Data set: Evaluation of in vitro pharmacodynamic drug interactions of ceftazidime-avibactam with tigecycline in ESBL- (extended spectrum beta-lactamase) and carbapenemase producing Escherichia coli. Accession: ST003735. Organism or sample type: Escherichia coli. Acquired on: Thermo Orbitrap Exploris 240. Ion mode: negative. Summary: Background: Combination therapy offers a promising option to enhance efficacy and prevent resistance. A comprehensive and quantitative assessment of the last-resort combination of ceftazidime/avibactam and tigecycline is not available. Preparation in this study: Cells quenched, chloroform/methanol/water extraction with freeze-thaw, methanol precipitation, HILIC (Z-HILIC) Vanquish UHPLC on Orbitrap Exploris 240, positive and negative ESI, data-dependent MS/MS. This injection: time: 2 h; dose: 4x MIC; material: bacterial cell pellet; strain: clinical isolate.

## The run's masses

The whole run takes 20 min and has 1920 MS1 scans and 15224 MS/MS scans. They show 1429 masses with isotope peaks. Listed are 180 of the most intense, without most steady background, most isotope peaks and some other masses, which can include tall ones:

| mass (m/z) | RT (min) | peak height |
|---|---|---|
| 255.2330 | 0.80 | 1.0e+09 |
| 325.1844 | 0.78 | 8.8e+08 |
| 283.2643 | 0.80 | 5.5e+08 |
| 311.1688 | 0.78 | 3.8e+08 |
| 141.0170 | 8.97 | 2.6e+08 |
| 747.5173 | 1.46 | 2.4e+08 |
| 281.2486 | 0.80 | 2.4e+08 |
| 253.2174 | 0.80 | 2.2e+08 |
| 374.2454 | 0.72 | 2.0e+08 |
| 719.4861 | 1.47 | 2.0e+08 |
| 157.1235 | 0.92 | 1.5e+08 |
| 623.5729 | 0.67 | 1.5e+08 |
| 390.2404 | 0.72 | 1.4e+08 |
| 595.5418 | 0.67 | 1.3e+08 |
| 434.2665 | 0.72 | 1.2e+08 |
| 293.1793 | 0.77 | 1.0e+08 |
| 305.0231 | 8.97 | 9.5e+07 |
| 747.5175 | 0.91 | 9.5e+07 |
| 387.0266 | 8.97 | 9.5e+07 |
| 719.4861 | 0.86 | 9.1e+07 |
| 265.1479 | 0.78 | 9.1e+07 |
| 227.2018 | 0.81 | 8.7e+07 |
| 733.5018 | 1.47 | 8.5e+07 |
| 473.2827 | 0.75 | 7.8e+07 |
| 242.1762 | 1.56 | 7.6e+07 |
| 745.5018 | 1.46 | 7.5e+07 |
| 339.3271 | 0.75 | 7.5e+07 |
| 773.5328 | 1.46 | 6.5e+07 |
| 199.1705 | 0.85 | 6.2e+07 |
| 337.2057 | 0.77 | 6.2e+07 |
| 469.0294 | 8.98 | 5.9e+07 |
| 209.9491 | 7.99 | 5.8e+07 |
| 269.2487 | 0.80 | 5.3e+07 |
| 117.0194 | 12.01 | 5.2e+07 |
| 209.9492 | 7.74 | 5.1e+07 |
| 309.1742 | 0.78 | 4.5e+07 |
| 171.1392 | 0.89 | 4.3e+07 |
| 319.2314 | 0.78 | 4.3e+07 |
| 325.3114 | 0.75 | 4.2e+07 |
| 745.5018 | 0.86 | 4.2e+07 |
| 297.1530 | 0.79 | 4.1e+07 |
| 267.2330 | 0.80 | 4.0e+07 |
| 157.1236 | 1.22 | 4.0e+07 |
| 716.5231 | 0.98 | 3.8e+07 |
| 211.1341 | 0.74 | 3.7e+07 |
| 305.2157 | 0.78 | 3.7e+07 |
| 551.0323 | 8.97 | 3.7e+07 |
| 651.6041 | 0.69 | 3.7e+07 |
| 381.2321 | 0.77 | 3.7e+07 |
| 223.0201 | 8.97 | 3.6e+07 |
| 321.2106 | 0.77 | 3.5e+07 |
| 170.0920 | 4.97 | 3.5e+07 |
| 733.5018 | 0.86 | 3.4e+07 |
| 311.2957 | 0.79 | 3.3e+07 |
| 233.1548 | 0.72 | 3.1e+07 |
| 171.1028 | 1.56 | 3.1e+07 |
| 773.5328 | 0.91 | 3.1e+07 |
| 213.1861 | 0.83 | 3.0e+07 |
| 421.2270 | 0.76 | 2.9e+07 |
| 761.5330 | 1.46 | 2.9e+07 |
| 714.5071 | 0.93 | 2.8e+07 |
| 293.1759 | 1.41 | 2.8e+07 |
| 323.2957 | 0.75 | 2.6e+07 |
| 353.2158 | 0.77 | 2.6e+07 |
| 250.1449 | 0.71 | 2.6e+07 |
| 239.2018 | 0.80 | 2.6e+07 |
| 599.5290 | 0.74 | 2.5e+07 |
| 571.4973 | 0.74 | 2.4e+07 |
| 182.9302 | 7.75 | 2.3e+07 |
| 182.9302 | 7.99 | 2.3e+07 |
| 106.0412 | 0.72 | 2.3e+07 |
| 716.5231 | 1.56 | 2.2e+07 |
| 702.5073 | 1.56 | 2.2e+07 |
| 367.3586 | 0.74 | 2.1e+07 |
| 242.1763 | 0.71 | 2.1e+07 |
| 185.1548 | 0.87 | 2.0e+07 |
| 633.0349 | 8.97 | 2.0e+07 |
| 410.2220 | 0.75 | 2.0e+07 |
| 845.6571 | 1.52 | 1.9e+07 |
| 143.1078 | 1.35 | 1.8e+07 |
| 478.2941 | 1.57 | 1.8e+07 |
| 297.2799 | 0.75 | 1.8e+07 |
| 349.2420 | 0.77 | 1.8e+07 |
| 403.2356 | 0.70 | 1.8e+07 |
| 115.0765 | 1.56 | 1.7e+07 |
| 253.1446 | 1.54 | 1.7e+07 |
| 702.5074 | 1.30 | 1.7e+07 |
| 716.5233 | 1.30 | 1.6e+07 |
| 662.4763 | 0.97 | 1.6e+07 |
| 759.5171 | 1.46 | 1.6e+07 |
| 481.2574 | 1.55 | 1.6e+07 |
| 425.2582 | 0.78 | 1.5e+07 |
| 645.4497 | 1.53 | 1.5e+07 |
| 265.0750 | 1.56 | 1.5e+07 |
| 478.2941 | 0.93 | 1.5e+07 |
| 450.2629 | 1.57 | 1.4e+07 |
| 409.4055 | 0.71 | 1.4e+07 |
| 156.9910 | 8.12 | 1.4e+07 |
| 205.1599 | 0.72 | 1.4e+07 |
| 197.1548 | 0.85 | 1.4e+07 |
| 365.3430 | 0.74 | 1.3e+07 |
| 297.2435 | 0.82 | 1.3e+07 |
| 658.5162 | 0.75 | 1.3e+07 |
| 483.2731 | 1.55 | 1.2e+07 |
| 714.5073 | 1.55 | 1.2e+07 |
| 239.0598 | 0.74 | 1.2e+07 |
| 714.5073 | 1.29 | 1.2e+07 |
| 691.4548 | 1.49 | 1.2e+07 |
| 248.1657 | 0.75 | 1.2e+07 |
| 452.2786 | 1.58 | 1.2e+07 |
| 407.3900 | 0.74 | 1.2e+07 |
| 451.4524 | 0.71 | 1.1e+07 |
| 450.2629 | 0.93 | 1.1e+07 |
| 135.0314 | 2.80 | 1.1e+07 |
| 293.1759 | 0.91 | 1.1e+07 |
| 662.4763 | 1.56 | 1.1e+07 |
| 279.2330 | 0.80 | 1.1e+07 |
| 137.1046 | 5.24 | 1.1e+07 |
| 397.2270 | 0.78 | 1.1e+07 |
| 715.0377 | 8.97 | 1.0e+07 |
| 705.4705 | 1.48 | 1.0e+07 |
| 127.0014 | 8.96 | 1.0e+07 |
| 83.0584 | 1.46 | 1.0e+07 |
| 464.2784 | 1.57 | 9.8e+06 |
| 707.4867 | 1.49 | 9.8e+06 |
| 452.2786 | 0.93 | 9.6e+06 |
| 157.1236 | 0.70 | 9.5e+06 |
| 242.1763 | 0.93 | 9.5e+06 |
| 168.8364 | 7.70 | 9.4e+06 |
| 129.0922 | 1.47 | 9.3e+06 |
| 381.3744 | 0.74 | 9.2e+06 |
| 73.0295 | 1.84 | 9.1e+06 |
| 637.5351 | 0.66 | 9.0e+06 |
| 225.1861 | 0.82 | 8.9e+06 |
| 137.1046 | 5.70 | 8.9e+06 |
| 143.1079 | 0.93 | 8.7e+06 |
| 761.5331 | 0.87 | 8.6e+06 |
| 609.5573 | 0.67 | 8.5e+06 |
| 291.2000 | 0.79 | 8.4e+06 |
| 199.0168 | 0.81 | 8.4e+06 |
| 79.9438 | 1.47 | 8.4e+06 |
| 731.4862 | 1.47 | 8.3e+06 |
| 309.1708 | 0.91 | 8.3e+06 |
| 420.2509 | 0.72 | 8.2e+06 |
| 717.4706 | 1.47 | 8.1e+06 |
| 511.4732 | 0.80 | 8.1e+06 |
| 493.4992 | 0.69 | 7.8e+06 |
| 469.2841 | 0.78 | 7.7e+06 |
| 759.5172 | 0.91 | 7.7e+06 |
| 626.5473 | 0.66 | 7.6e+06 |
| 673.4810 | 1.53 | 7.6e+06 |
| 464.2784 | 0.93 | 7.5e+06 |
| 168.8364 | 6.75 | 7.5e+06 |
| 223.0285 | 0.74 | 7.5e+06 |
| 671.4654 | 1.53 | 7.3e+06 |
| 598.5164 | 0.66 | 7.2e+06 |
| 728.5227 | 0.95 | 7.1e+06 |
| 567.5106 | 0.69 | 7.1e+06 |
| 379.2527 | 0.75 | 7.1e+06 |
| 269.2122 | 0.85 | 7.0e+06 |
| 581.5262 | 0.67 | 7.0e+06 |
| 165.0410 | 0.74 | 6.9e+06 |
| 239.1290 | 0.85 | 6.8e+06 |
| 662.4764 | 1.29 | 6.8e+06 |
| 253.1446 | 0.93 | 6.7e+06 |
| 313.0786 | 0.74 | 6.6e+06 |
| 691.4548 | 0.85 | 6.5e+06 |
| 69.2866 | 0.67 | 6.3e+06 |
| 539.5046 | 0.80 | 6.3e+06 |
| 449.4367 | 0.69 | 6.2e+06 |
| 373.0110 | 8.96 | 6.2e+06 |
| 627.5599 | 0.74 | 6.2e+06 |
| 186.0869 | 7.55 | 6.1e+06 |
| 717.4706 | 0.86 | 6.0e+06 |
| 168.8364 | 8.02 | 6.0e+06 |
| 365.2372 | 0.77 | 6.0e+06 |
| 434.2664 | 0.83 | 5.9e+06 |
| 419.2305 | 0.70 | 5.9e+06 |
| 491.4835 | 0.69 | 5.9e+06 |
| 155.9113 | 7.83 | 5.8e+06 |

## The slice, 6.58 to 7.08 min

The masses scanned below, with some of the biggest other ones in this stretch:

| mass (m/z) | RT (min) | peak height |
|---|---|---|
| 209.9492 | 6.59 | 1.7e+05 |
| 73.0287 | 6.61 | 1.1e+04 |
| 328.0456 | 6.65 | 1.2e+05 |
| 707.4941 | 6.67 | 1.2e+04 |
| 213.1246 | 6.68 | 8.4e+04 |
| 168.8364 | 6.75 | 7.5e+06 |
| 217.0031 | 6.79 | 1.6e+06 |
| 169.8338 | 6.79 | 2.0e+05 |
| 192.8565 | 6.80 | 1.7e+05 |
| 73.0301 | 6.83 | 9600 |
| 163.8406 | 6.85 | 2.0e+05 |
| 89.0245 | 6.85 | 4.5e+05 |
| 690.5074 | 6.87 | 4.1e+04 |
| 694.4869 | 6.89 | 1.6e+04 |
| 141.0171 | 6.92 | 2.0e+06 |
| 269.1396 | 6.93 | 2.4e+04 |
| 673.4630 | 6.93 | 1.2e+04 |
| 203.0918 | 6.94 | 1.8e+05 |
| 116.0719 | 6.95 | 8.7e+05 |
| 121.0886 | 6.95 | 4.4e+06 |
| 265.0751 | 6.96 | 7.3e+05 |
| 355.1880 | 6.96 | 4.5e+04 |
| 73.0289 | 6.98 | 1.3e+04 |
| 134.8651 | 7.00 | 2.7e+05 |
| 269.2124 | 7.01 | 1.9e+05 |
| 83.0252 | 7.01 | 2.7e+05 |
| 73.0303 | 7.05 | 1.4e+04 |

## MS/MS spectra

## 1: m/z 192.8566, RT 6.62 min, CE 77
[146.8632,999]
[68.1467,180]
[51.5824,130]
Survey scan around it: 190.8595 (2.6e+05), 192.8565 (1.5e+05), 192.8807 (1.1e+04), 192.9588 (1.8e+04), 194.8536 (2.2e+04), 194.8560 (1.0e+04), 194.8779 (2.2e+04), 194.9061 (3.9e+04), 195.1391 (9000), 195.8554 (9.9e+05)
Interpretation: Likely inorganic or metal-containing ion. A better scan would help confirm this.

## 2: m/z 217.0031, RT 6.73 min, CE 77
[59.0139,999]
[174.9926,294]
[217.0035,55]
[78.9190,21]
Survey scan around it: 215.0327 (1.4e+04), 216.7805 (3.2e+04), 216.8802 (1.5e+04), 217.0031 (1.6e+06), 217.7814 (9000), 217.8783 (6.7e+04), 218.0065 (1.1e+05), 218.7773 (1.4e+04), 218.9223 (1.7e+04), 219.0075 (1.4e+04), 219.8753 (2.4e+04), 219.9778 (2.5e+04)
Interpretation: Tentative composition C4H9O8S-. This ion alone may not settle the call.
Peak assignments:
- 217.0035 precursor
- 174.9926 C2H7O7S-
- 59.0139 C2H3O2-

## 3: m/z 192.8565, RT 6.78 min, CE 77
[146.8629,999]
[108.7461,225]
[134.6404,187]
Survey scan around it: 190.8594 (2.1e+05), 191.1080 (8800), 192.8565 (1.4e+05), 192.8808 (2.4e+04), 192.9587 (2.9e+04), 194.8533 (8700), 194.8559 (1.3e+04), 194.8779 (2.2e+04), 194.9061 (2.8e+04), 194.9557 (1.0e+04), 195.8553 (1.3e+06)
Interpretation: Likely inorganic or metal-containing ion. A better scan would help confirm this.

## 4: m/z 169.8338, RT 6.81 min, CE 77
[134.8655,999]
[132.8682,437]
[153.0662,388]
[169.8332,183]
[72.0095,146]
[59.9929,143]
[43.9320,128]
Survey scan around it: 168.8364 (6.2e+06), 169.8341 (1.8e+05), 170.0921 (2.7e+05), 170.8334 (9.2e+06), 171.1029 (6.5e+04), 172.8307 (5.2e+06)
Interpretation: Likely inorganic or metal-containing ion. The spectrum may be mixed.

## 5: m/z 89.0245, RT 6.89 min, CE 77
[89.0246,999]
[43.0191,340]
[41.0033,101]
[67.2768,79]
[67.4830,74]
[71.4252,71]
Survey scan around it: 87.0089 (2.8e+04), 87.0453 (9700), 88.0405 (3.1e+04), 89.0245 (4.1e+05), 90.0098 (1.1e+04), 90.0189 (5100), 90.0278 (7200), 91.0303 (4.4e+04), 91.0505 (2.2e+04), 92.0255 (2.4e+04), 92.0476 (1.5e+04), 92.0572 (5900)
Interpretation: Ion formula C3H5O3-; adduct and structure open.
Peak assignments:
- 89.0246 precursor
- 43.0191 C2H3O-
- 41.0033 C2HO-

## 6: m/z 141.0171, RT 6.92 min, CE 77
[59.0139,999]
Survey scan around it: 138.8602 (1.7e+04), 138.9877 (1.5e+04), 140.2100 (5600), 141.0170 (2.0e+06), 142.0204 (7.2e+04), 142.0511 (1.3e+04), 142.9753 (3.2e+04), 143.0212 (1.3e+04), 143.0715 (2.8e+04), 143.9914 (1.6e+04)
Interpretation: Tentative composition C4H6NaO4-. This ion alone may not settle the call.
Peak assignments:
- 59.0139 C2H3O2-

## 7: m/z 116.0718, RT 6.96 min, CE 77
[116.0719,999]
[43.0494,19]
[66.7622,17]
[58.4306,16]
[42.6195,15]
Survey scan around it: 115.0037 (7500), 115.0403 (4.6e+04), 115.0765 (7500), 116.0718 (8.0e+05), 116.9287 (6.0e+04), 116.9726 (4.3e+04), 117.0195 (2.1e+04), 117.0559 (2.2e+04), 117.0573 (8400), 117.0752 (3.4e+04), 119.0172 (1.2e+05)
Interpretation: Ion formula C5H10NO2-; adduct and structure open. A better scan would help confirm this.

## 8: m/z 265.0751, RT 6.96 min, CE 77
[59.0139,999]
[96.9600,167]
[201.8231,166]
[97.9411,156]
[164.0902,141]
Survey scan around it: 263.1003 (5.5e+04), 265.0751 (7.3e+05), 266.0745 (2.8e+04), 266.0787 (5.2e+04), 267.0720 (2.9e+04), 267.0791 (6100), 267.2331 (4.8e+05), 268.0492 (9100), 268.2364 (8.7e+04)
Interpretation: Tentative composition C10H17O6S-.
Peak assignments:
- 96.9600 HO4S-
- 59.0139 C2H3O2-

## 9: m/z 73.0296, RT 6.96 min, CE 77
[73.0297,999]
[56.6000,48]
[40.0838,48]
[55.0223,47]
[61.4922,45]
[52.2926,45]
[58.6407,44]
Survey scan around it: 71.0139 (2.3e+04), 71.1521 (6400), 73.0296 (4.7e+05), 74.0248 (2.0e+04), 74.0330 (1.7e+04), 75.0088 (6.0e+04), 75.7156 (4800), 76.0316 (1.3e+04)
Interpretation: Tentative composition C3H5O2-. A better scan would help confirm this.

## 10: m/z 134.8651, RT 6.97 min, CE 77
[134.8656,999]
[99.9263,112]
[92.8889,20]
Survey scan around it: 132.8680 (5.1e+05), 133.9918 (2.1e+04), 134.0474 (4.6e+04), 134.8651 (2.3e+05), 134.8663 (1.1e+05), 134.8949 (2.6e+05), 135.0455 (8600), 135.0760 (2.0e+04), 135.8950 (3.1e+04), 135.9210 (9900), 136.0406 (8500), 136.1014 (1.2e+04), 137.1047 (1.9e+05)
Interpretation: Likely inorganic or metal-containing ion. A better scan would help confirm this. The spectrum may be mixed.

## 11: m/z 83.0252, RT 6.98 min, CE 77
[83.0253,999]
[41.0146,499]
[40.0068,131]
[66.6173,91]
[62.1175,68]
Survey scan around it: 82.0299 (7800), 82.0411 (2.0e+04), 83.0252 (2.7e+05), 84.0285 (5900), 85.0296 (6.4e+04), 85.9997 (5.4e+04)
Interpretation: C3H3N2O-; most likely C3H4N2O as [M-H]-. No structure assigned.
Candidates for C3H4N2O [M-H]-, with the chance of each:
- N-cyanoacetamide, CC(=O)NC#N 0.45
- other 0.55

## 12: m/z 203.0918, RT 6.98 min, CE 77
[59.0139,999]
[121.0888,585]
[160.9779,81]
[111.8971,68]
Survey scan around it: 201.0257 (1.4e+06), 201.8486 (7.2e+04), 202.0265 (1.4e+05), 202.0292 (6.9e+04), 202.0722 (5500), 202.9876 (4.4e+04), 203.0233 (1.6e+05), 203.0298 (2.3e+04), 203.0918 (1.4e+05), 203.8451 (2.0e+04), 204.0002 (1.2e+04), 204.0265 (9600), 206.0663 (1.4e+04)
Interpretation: Tentative composition C9H15O5-. The spectrum may be mixed.
Peak assignments:
- 59.0139 C2H3O2-

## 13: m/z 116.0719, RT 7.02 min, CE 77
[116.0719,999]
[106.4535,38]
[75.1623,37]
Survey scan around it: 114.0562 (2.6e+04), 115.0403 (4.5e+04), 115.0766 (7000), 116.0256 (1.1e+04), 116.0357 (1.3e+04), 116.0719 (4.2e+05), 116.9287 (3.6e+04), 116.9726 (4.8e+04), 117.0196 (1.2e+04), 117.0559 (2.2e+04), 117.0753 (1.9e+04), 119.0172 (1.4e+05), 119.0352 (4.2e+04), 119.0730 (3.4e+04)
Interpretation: Ion formula C5H10NO2-; adduct and structure open. A better scan would help confirm this.

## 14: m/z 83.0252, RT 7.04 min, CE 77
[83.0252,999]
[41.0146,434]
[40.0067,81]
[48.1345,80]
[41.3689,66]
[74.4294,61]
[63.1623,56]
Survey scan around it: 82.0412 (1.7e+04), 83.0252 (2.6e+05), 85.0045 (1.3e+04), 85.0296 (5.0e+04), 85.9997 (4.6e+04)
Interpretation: C3H3N2O-; most likely C3H4N2O as [M-H]-. No structure assigned.
Candidates for C3H4N2O [M-H]-, with the chance of each:
- N-cyanoacetamide, CC(=O)NC#N 0.45
- other 0.55

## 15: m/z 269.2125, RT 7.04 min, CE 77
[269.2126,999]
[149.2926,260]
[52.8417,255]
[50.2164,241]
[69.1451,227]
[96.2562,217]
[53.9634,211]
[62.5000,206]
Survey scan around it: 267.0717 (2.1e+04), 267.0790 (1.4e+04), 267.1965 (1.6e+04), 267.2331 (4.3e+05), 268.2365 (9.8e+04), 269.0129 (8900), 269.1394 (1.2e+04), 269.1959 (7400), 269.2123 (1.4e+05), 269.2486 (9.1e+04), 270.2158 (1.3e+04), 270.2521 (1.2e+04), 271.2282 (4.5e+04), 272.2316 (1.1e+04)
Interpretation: Tentative composition C16H29O3-. A better scan would help confirm this.

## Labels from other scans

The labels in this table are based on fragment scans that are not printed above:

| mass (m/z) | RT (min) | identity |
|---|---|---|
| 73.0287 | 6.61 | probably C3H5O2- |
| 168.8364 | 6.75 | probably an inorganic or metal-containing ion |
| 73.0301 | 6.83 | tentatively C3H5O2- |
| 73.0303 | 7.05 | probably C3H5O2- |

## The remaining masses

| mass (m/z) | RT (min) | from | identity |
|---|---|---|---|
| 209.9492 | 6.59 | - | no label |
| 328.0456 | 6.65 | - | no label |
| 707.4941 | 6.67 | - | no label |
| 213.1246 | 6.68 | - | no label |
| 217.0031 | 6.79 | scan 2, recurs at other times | tentatively C4H9O8S- (perhaps background, or a peak's tail) |
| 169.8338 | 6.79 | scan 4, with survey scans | probably an isotope peak of 167.8369 |
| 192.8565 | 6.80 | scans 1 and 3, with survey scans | probably an isotope peak of 190.8595 |
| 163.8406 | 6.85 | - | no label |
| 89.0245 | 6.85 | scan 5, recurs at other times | C3H5O3- (perhaps background, or a peak's tail) |
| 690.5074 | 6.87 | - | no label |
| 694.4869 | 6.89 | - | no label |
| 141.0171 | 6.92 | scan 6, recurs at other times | tentatively C4H6NaO4- (perhaps background, or a peak's tail) |
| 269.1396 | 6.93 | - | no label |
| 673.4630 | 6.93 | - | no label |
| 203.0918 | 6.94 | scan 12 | tentatively C9H15O5- (the spectrum may be mixed) |
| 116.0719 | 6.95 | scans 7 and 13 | probably C5H10NO2- |
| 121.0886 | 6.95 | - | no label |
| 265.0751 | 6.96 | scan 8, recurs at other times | tentatively C10H17O6S- (perhaps background, or a peak's tail) |
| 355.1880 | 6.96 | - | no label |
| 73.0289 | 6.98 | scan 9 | tentatively C3H5O2- |
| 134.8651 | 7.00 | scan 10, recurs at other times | probably an inorganic or metal-containing ion (perhaps background, or a peak's tail) |
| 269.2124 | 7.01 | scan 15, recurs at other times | tentatively C16H29O3- (perhaps background, or a peak's tail) |
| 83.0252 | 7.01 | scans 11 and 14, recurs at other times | probably C3H4N2O [M-H]- (perhaps background, or a peak's tail) |